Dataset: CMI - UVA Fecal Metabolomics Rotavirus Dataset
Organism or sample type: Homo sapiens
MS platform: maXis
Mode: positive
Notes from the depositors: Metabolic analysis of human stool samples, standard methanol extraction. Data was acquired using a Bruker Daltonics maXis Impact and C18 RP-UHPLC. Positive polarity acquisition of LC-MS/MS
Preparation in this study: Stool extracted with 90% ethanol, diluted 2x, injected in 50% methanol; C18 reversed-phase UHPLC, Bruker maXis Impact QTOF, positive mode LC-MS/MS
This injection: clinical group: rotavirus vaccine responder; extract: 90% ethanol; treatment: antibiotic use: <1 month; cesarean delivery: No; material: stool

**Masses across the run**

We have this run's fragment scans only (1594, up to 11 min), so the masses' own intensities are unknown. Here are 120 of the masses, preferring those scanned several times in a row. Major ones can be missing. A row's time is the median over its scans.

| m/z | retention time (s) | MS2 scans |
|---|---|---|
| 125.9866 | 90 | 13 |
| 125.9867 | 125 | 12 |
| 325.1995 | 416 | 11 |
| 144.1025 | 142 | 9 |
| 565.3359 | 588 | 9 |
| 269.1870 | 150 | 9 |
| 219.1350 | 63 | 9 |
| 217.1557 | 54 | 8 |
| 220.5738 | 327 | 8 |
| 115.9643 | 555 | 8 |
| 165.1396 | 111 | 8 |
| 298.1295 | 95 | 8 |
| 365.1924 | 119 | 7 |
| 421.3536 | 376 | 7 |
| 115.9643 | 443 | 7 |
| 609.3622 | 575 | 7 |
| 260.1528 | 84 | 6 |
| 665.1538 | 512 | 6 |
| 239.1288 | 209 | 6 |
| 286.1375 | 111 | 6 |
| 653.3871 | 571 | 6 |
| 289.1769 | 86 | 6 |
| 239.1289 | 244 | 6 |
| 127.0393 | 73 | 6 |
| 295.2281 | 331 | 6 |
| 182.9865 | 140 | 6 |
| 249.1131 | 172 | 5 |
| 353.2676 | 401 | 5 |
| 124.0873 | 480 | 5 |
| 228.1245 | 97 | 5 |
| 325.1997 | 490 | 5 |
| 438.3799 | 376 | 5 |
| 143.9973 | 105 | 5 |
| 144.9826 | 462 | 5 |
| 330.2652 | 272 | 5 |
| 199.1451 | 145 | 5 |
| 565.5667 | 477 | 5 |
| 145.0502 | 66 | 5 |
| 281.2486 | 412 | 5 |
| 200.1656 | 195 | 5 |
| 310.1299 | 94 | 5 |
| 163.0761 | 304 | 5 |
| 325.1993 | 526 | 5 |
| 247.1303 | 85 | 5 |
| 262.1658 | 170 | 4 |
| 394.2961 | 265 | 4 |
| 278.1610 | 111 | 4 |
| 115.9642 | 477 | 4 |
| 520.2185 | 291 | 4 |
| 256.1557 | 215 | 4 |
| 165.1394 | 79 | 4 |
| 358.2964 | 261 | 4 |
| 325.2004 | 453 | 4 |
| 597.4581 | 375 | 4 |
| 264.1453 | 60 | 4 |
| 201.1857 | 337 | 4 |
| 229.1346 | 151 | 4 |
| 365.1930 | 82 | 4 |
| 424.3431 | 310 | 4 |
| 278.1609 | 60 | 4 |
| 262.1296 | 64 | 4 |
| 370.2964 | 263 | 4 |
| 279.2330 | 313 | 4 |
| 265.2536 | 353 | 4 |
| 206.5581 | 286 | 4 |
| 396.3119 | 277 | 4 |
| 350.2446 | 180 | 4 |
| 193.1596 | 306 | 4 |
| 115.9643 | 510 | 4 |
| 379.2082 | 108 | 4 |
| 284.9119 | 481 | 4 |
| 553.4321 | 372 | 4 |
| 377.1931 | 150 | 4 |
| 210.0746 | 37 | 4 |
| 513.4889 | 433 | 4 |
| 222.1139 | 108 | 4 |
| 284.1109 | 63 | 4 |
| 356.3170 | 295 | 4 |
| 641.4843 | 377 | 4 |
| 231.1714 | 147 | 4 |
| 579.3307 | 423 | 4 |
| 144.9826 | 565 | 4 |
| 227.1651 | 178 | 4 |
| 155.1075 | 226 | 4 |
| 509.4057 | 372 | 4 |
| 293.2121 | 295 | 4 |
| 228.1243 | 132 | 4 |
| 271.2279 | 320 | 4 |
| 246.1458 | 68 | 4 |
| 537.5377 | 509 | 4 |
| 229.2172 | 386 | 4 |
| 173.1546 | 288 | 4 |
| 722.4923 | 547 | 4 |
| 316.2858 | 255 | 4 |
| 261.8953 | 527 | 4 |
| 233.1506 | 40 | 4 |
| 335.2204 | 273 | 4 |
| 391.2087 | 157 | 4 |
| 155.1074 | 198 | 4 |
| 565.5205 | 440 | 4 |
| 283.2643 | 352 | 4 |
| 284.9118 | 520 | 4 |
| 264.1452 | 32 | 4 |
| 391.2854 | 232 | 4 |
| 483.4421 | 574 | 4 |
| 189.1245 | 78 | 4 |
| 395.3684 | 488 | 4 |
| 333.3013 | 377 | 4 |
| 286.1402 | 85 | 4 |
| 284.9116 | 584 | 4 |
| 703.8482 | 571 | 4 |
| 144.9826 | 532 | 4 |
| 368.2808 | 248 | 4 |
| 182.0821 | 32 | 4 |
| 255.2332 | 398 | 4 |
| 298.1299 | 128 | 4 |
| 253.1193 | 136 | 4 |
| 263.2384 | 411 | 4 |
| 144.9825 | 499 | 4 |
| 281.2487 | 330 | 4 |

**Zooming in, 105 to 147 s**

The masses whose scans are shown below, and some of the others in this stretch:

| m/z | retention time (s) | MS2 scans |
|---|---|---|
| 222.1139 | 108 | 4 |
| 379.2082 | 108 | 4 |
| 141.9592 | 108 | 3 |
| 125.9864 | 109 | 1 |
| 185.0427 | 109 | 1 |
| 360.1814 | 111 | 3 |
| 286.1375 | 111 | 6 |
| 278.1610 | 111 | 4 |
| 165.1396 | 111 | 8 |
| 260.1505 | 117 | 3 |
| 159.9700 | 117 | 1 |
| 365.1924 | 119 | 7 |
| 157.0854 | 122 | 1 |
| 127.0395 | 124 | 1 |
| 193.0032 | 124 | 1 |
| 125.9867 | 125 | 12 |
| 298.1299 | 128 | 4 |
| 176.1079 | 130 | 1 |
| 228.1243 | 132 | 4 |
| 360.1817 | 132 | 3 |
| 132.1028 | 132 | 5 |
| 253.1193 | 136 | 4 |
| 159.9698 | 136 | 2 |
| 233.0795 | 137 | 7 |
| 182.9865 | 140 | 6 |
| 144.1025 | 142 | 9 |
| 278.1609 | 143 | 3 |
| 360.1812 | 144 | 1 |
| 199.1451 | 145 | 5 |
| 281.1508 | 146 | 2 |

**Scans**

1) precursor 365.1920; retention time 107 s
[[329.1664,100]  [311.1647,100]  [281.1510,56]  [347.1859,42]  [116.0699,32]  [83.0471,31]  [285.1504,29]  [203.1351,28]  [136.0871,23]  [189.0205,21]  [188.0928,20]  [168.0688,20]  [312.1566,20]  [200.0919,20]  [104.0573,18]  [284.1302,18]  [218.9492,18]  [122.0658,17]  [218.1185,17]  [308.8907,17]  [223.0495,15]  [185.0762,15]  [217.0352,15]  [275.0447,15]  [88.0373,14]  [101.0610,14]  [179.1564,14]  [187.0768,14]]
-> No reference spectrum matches. No confident formula. Low-mass fragments fit 136.0871 C7H10N3+.

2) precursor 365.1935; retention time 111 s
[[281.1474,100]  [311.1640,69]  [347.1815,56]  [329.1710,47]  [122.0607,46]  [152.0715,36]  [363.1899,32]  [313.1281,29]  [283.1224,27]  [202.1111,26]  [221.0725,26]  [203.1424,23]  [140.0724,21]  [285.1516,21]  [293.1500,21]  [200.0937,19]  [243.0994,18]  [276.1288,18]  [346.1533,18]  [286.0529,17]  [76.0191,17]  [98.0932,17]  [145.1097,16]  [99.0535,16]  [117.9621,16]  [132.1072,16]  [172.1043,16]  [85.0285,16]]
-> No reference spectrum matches. No confident formula. Losses from the precursor: H2O to 347.1815, 2 H2O to 329.1710. Low-mass fragments fit 152.0715 C8H10NO2+, 122.0607 C7H8NO+, 85.0285 C4H5O2+.

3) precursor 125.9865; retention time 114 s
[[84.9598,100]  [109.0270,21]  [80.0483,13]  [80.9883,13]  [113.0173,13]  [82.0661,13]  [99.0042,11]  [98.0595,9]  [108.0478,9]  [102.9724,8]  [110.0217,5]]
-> Likely inorganic or metal-containing ion. A better scan would help confirm this.

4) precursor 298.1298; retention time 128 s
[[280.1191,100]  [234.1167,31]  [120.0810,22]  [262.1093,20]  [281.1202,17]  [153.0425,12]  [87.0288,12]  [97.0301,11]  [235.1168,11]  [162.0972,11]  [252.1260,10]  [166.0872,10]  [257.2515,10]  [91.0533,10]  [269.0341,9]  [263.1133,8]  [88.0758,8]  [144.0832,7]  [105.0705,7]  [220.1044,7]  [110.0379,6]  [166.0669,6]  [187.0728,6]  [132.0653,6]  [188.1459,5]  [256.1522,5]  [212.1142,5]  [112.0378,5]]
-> Composition C14H20NO6+; not identified further.
Peak formulas, by exact mass: 88.0758: C4H10NO+; 105.0705: C8H9+; 120.0810: C8H10N+; 132.0653: C5H10NO3+; 153.0425: C7H7NO3+•; 166.0872: C9H12NO2+; 262.1093: C14H16NO4+; 280.1191: C14H18NO5+

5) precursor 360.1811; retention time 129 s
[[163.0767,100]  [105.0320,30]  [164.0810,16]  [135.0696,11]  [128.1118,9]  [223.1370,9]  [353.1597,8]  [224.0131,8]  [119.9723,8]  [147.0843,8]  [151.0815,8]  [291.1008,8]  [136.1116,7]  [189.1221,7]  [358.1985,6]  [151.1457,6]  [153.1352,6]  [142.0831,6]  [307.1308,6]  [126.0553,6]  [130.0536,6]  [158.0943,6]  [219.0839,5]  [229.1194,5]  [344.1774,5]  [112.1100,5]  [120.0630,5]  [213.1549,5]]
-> Ion formula probably C20H26NO5+.

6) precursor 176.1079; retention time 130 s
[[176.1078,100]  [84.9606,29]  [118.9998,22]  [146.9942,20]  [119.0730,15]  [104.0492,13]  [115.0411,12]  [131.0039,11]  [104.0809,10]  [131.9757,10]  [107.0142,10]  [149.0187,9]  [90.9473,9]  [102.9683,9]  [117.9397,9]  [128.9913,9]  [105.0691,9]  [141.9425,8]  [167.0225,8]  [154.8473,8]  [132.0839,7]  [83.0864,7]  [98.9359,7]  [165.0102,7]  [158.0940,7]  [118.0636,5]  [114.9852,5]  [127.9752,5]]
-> Ion formula probably C11H14NO+.

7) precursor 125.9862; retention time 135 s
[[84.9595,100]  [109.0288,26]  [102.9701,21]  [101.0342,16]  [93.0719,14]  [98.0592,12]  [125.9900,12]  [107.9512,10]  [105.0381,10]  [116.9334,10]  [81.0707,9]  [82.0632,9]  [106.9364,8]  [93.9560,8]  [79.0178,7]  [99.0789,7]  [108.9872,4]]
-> Likely inorganic or metal-containing ion. A better scan would help confirm this.

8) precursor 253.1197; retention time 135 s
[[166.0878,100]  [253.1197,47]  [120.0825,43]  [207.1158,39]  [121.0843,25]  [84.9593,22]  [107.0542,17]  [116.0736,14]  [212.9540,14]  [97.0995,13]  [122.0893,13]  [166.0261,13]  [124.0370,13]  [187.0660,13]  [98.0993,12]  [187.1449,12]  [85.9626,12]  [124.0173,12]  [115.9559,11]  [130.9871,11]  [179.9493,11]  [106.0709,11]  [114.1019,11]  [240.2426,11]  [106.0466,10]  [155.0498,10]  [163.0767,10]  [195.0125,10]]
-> Ion formula probably C12H17N2O4+. A better scan would help confirm this. Some main peaks are unassigned, so the spectrum may be mixed.

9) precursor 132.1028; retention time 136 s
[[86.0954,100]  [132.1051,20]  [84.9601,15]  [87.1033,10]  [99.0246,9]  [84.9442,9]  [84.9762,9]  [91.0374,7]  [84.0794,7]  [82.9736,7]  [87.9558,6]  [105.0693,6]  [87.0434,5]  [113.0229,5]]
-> Composition C6H14NO2+; not identified further. A better scan would help confirm this.

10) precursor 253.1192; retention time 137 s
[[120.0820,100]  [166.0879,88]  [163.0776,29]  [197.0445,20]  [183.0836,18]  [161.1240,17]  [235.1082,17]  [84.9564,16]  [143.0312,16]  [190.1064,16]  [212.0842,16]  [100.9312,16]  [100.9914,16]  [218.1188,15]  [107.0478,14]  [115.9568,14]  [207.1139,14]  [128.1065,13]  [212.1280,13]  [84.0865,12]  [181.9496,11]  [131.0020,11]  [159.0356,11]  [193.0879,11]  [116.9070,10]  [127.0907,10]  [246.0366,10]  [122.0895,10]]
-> [M+H]+ of C12H16N2O4; a weak lead is Ser-phe, NC(CO)C(=O)NC(Cc1ccccc1)C(=O)O or something close to it.

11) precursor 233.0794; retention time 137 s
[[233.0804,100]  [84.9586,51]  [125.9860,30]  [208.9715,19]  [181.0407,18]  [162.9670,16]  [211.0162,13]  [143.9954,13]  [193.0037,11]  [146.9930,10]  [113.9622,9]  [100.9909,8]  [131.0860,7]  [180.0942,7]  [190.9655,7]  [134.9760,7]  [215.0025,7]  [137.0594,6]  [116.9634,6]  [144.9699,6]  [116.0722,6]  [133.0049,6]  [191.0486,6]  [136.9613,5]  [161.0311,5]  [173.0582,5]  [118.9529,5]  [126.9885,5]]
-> Ion formula probably C11H14NaO4+. This ion alone may not settle the call. Some main peaks are unassigned, so the spectrum may be mixed.

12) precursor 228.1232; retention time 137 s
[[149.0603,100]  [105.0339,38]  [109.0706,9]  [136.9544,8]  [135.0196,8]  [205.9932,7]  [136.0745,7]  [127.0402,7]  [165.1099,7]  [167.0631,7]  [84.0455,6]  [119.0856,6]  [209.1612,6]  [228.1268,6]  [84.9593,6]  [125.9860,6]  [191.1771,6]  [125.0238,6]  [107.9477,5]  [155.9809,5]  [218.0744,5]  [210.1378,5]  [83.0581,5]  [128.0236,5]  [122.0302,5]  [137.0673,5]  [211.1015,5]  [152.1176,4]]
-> Ion formula probably C11H18NO4+.
Peak formulas, by exact mass: 84.0455: C4H6NO+; 105.0339: C7H5O+; 119.0856: C9H11+; 125.0238: C6H5O3+; 127.0402: C6H7O3+; 149.0603: C9H9O2+

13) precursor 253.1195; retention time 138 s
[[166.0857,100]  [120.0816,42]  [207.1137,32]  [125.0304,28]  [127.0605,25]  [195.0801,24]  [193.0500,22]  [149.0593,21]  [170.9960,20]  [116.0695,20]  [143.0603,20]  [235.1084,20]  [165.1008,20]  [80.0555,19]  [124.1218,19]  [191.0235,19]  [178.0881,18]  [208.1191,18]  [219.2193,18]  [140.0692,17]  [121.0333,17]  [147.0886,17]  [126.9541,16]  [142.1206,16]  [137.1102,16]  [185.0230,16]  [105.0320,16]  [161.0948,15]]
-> Likely formula C12H16N2O4 ([M+H]+, ion C12H17N2O4+).

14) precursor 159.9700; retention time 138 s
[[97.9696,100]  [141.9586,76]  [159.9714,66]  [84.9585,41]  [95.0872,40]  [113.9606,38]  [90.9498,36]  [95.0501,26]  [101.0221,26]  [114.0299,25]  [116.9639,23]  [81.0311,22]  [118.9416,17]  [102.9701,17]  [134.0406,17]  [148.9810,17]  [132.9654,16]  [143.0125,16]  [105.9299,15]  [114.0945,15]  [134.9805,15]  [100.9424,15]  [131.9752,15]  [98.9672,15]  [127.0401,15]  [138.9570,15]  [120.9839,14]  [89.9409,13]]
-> Ion formula probably C4H2NO4S+. A better scan would help confirm this. Some main peaks are unassigned, so the spectrum may be mixed.

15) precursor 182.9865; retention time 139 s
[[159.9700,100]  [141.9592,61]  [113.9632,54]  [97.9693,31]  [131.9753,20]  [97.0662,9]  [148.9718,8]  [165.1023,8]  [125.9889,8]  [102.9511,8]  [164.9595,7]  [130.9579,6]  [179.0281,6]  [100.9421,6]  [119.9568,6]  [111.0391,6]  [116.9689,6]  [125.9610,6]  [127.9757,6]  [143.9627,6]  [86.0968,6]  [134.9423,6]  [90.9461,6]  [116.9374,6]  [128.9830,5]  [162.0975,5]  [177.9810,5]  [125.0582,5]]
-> Likely inorganic or metal-containing ion.

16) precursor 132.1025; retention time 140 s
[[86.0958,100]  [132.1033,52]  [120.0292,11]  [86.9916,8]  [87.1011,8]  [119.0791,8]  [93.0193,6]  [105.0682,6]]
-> [M+H]+ of C6H13NO2; a weak lead is Leucine, CC(C)CC(N)C(=O)O or something close to it. A better scan would help confirm this.
Peak formulas, by exact mass: 86.0958: C5H12N+; 132.1033: precursor

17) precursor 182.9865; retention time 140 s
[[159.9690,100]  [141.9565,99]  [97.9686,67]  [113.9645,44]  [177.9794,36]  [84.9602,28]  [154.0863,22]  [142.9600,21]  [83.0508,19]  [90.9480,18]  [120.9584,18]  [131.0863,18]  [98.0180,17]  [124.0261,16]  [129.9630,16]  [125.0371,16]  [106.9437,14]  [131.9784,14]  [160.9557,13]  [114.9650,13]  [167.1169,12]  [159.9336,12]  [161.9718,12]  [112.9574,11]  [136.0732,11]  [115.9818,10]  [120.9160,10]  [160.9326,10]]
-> Likely inorganic or metal-containing ion.

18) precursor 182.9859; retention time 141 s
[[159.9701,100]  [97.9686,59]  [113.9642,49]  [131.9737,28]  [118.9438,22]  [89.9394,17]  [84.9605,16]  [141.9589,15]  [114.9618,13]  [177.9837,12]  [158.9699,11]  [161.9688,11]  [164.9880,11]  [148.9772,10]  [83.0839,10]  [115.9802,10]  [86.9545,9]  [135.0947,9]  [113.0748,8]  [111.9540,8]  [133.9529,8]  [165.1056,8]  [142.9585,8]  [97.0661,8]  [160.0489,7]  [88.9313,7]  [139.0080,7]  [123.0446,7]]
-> Likely inorganic or metal-containing ion.

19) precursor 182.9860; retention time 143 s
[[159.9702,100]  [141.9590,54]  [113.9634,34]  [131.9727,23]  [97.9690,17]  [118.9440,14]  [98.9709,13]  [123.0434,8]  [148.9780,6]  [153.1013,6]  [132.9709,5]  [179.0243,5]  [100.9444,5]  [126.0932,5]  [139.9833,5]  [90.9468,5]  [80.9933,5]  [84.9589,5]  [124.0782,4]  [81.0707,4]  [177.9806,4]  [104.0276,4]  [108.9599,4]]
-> Likely inorganic or metal-containing ion.

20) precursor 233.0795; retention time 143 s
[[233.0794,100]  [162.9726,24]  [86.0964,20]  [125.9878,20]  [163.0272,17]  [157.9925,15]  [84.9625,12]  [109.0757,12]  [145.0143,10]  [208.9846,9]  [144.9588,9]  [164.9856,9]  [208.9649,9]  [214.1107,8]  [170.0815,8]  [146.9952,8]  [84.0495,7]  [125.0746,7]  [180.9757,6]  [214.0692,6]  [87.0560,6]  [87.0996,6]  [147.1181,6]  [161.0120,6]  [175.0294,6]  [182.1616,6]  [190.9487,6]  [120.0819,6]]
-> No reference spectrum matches. No confident formula. Low-mass fragments fit 109.0757 C6H9N2+, 87.0560 C3H7N2O+, 86.0964 C5H12N+. Commonly read as 86.0964 (leucine or isoleucine immonium), though other structures fit.

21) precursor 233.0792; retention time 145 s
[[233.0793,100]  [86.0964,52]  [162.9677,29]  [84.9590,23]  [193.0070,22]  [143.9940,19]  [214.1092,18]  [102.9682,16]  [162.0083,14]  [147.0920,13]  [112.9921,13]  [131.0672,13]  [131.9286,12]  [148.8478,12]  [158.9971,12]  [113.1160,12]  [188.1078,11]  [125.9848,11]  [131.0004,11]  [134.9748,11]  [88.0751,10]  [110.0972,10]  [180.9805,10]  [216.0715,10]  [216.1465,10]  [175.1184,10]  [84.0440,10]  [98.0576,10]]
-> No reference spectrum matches. No confident formula. Low-mass fragments fit 88.0751 C4H10NO+, 86.0964 C5H12N+, 84.0440 C4H6NO+. Commonly read as 86.0964 (leucine or isoleucine immonium), 84.0440 (glutamate or glutamine fragment), though other structures fit.

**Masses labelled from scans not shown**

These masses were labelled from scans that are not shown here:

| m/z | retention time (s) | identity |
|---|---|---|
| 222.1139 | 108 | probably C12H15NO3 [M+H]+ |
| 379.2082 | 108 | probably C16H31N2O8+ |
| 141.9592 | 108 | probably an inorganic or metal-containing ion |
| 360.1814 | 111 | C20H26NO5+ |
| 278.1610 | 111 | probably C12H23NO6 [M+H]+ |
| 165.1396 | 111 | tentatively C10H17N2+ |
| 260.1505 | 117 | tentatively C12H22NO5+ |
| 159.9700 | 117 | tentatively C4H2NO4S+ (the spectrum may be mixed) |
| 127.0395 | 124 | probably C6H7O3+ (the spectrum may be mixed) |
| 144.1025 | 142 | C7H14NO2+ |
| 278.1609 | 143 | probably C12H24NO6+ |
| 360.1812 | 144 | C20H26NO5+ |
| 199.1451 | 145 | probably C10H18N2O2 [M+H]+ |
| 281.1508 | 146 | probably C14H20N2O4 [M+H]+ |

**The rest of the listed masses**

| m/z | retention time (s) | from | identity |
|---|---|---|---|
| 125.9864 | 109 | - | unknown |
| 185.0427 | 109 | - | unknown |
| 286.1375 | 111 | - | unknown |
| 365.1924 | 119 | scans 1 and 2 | unknown |
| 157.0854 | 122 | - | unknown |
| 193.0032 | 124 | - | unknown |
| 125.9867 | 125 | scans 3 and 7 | probably an inorganic or metal-containing ion |
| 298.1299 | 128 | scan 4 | C14H20NO6+ |
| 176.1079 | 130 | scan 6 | tentatively C11H14NO+ |
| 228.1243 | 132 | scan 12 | tentatively C11H18NO4+ |
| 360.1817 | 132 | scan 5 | tentatively C20H26NO5+ |
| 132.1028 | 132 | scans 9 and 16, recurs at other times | tentatively Leucine or an isomer, C6H13NO2 [M+H]+ (perhaps background, or a peak's tail) |
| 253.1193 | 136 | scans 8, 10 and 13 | tentatively Ser-phe or an isomer, C12H16N2O4 [M+H]+ |
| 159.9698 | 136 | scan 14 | tentatively C4H2NO4S+ (the spectrum may be mixed) |
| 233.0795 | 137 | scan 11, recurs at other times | tentatively C11H14NaO4+ (the spectrum may be mixed) (perhaps background, or a peak's tail) |
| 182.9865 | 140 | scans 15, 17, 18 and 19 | probably an inorganic or metal-containing ion |